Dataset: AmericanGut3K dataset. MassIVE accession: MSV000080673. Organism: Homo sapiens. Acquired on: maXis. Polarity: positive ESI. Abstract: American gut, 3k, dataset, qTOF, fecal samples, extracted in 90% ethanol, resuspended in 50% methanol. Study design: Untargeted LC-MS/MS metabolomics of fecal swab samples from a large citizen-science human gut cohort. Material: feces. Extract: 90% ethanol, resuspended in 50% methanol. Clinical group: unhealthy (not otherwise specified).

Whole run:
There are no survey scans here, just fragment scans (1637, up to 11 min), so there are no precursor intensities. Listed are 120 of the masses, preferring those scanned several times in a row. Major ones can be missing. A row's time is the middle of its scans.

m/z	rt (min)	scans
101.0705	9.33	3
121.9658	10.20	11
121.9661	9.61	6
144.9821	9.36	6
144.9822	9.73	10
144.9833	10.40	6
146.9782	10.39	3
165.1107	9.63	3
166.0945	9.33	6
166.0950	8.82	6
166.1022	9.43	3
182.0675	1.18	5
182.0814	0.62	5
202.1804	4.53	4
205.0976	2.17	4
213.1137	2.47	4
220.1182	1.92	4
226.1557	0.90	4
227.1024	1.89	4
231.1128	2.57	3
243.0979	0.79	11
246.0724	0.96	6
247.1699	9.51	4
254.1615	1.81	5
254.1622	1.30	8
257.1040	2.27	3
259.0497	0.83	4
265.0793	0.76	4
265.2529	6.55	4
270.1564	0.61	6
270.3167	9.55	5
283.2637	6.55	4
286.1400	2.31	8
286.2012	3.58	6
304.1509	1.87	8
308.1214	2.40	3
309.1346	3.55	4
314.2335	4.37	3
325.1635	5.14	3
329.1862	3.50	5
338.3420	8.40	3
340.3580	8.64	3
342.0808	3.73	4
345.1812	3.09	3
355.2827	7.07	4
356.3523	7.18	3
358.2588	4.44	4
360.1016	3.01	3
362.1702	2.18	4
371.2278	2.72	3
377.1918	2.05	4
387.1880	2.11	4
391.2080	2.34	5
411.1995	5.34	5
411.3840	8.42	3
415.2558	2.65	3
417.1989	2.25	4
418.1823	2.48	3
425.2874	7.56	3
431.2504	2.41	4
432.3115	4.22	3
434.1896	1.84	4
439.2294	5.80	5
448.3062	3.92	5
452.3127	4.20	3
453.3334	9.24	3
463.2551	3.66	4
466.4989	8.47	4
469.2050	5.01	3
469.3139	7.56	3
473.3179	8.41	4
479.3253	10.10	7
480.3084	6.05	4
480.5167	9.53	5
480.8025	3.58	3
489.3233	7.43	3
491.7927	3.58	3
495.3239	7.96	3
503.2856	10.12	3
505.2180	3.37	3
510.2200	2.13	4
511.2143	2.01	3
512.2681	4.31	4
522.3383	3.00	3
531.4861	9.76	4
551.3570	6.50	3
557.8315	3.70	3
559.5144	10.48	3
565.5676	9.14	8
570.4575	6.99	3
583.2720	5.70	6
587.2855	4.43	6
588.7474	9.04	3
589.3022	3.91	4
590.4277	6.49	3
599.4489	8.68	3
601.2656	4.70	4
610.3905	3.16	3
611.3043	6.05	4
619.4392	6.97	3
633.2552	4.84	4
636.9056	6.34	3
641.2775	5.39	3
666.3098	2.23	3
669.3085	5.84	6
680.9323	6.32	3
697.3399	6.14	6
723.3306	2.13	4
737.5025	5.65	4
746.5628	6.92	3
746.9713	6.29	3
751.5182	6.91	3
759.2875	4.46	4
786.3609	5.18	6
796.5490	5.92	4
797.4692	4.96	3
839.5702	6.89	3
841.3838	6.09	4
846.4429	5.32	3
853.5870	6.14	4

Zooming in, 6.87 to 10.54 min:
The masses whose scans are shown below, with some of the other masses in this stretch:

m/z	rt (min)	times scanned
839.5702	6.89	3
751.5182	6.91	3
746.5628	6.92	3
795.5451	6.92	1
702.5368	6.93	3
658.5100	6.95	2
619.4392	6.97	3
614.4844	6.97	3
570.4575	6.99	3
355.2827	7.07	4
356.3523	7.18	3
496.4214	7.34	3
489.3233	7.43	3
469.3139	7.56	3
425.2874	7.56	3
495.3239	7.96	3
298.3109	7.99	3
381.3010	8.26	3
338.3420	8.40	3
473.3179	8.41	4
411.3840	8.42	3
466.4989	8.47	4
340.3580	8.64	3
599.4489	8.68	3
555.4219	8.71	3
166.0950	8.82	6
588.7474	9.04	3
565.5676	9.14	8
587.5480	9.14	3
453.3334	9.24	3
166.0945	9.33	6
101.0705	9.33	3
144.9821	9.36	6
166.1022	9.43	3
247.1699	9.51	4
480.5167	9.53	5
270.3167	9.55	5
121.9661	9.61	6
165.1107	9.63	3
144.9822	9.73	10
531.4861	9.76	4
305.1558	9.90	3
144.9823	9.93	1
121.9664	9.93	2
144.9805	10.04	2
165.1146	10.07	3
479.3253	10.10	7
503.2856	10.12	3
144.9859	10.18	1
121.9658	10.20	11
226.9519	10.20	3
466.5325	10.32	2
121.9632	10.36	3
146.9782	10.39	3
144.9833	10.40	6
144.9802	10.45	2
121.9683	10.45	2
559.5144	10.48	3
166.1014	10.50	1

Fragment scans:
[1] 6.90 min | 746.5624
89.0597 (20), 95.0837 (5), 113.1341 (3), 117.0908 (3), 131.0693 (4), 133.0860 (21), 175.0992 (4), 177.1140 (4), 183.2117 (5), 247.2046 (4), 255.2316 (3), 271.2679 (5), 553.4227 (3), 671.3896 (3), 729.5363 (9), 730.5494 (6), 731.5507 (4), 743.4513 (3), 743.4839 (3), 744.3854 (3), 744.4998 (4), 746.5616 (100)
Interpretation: Ion C37H80NO13+, likely [M+NH4]+ of C37H76O13; structure open. Confidence 0.75.
Possible structures for C37H76O13 [M+NH4]+ (probability):
  CCCCCCCCCCCCCOCCOCCOCCOCCOCCOCCOCCOCCOCCOCCOCCOCCO: 21%
  not listed: 79%
Peak assignments:
  746.5616 C37H80NO13+ precursor
  729.5363 C37H77O13+ (loss of NH3)
  255.2316 C16H31O2+
  247.2046 C17H27O+
  183.2117 C13H27+
  177.1140 C11H15NO+•
  175.0992 C11H13NO+•
  133.0860 C6H13O3+
  131.0693 C6H11O3+
  117.0908 C6H13O2+
  89.0597 C4H9O2+

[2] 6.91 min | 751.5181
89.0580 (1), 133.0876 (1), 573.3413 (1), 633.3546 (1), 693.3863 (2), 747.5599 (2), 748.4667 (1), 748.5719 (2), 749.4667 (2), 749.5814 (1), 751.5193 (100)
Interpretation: Comes out with scan 1, and together they fit one molecule, C37H76O13, as [M+NH4]+ there and [M+Na]+ here. The ion is then C37H76NaO13+.

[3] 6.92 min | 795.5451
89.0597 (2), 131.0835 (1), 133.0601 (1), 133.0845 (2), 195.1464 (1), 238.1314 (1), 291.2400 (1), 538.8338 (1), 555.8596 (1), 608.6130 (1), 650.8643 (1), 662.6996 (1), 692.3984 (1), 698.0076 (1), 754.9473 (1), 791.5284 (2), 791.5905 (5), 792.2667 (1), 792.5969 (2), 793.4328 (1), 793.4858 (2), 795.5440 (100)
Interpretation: Tentative composition C39H80NaO14+. This ion alone may not settle the call.

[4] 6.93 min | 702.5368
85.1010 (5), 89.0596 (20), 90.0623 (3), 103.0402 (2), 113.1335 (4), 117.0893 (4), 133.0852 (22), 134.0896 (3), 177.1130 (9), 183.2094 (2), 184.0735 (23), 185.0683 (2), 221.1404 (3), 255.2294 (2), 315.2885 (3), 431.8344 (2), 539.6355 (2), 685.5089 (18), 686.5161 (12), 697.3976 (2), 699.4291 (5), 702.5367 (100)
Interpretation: Neutral losses: NH3 to 685.5089. By mass alone: 89.0596 C4H9O2+, 85.1010 C6H13+. Possible markers: 89.0596 (polyethylene glycol unit).

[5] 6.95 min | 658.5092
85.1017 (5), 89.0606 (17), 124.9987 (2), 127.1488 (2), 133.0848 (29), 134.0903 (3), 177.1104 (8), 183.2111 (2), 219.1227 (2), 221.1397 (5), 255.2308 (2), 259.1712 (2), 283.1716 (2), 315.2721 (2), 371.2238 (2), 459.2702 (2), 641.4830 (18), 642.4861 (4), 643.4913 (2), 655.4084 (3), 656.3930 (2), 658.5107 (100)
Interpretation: The ion is C33H72NO11+. Confidence 0.91. Class: Organooxygen compounds. This scan alone may not settle the call.
Peak assignments:
  658.5107 C33H72NO11+ precursor
  641.4830 C33H69O11+ (loss of NH3)
  255.2308 C16H31O2+
  221.1397 C10H21O5+
  219.1227 C10H19O5+
  183.2111 C13H27+
  127.1488 C9H19+
  89.0606 C4H9O2+
  85.1017 C6H13+

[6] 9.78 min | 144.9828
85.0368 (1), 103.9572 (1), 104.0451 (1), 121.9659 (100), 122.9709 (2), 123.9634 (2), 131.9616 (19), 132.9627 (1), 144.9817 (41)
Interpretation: Likely inorganic or metal-containing ion. Confidence 0.80.

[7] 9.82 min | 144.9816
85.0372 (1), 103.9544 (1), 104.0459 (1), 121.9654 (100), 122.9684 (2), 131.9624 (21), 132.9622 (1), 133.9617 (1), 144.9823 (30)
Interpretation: Likely inorganic or metal-containing ion. Confidence 0.80.

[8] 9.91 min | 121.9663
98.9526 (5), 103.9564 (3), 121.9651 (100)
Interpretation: Likely inorganic or metal-containing ion. This scan alone may not settle the call. Confidence 0.60.

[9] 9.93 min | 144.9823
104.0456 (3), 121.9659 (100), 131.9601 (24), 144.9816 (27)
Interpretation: Tentative composition C5H2N2NaS+. Some main peaks are unassigned, so the spectrum may be mixed.

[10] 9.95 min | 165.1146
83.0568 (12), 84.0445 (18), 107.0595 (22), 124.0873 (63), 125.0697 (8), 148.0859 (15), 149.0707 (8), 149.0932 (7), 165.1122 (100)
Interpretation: Tentative composition C8H13N4+. This scan alone may not settle the call. Confidence 0.65.
Peak assignments:
  165.1122 C8H13N4+ precursor
  148.0859 C8H10N3+ (loss of NH3)
  124.0873 C6H10N3+ (loss of C2H3N)
  107.0595 C6H7N2+ (loss of C2H6N2)

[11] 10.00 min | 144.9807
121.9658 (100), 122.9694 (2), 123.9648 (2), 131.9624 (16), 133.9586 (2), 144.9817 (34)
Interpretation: Likely inorganic or metal-containing ion. Confidence 0.80.

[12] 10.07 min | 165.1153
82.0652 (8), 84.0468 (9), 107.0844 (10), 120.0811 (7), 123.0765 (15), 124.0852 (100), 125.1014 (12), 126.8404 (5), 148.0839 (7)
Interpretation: By mass alone: 120.0811 C8H10N+, 82.0652 C5H8N+.

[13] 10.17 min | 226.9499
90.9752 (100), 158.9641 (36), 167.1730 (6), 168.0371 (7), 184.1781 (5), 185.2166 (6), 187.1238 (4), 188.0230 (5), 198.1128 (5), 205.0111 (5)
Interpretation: Likely salt cluster ion. Confidence 0.80.

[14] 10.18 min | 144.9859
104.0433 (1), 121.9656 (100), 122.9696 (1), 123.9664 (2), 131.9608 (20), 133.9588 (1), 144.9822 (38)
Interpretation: Tentative composition C5H2N2NaS+. Some main peaks are unassigned, so the spectrum may be mixed.

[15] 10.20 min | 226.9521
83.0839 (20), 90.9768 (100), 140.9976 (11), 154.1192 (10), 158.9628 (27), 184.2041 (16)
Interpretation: Likely salt cluster ion. Confidence 0.97.

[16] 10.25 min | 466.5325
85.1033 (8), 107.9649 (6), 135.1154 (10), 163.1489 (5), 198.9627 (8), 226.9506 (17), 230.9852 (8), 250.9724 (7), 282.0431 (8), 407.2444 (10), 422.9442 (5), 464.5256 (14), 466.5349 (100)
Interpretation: Tentative composition C32H68N+. This scan alone may not settle the call.

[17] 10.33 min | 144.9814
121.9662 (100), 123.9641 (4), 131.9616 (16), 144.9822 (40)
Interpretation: Likely inorganic or metal-containing ion. Confidence 0.80.

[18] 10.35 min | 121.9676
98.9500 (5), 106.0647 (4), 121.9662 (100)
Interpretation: Likely inorganic or metal-containing ion. This scan alone may not settle the call. Confidence 0.57.

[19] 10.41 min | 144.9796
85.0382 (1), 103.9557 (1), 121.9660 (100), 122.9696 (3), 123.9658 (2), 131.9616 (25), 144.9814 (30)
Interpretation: Likely inorganic or metal-containing ion. Confidence 0.80.

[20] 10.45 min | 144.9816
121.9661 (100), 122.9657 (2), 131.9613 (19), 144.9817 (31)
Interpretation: Tentative composition C2H7ClO3P+. Some main peaks are unassigned, so the spectrum may be mixed.

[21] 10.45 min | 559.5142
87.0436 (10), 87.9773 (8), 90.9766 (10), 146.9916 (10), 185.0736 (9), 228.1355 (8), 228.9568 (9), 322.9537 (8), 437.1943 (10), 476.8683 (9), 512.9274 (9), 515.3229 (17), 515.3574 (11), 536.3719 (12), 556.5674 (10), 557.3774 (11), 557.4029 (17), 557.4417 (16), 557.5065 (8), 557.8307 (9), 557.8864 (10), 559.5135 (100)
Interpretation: Tentative composition C34H68N2NaO2+. This ion alone may not settle the call.

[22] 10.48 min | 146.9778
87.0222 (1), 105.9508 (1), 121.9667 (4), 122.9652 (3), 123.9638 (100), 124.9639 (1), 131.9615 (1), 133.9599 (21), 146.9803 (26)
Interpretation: Likely inorganic or metal-containing ion. Confidence 0.80.

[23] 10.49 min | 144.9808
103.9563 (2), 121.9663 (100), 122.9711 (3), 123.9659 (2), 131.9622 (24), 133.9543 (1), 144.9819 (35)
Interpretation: Likely inorganic or metal-containing ion. Confidence 0.80.

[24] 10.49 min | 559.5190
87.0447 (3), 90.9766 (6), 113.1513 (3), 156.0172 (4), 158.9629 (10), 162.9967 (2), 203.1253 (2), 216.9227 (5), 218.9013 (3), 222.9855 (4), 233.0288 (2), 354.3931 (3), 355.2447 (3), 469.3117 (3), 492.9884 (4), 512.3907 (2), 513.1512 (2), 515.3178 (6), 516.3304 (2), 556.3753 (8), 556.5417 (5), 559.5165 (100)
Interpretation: Tentative composition C34H68N2NaO2+. This ion alone may not settle the call.

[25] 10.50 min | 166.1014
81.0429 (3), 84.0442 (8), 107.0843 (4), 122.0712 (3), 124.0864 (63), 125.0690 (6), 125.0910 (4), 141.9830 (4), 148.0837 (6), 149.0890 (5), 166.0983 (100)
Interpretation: Unknown.

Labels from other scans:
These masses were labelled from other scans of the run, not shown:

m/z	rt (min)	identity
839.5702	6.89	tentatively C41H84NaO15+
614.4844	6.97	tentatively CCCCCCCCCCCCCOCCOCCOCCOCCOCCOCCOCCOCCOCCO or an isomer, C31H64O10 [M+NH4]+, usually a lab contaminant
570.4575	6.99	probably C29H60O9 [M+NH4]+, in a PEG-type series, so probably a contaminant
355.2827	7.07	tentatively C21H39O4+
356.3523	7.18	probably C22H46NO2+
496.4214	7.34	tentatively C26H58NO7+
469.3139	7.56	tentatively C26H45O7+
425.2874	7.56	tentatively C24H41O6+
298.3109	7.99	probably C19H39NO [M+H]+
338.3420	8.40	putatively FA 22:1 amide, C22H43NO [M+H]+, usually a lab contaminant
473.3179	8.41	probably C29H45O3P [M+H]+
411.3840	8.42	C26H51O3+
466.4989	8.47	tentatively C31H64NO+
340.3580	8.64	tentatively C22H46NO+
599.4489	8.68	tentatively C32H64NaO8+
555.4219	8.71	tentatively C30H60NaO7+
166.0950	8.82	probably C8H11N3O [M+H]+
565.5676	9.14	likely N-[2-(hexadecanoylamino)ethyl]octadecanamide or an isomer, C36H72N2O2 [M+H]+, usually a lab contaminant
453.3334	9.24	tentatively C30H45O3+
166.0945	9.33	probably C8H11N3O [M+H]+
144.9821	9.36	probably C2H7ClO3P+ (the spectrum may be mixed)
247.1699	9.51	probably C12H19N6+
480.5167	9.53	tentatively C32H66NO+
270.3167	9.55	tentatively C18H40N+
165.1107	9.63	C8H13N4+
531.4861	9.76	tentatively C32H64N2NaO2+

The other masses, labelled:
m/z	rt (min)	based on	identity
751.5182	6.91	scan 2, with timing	probably [M+Na]+ of the molecule that gives 746.5628 (C37H76O13), in a PEG-type series, so probably a contaminant
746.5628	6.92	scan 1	probably C37H76O13 [M+NH4]+, in a PEG-type series, so probably a contaminant
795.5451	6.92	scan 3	tentatively C39H80NaO14+
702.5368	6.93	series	likely a PEG-type polymer or detergent, in a series with steps of C2H4O
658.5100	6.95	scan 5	probably C33H72NO11+, in a PEG-type series, so probably a contaminant
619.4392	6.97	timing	probably [M+Na]+ of the molecule that gives 614.4844 (tentatively CCCCCCCCCCCCCOCCOCCOCCOCCOCCOCCOCCOCCOCCO or an isomer), usually a lab contaminant
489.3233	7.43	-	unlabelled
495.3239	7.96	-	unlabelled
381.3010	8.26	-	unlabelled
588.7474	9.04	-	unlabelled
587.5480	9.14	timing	probably [M+Na]+ of the molecule that gives 565.5676 (likely N-[2-(hexadecanoylamino)ethyl]octadecanamide or an isomer), usually a lab contaminant
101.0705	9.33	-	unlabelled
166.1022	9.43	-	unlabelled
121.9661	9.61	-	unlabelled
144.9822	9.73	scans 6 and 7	probably an inorganic or metal-containing ion
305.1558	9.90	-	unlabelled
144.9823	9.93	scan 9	tentatively C5H2N2NaS+ (the spectrum may be mixed)
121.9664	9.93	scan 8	probably an inorganic or metal-containing ion
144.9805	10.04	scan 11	probably an inorganic or metal-containing ion
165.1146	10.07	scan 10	tentatively C8H13N4+
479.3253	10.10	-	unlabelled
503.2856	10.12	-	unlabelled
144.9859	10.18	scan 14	tentatively C5H2N2NaS+ (the spectrum may be mixed)
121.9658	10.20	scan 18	probably an inorganic or metal-containing ion
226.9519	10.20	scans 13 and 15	probably a salt cluster ion
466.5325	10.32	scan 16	tentatively C32H68N+
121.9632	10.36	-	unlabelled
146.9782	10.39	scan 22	probably an inorganic or metal-containing ion
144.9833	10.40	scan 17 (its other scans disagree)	probably an inorganic or metal-containing ion
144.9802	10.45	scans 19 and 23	probably an inorganic or metal-containing ion
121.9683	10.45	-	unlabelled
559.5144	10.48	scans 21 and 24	tentatively C34H68N2NaO2+
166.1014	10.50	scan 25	unlabelled

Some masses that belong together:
- At 6.92 min, 2 masses probably come from one molecule, C37H76O13, in a PEG-type series, so probably a contaminant: 746.5628 [M+NH4]+ and 751.5182 [M+Na]+.
- At 6.97 min, 2 masses probably come from one molecule, tentatively CCCCCCCCCCCCCOCCOCCOCCOCCOCCOCCOCCOCCOCCO or an isomer (C31H64O10), usually a lab contaminant: 614.4844 [M+NH4]+ and 619.4392 [M+Na]+.
- At 9.14 min, 2 masses probably come from one molecule, likely N-[2-(hexadecanoylamino)ethyl]octadecanamide or an isomer (C36H72N2O2), usually a lab contaminant: 565.5676 [M+H]+ and 587.5480 [M+Na]+.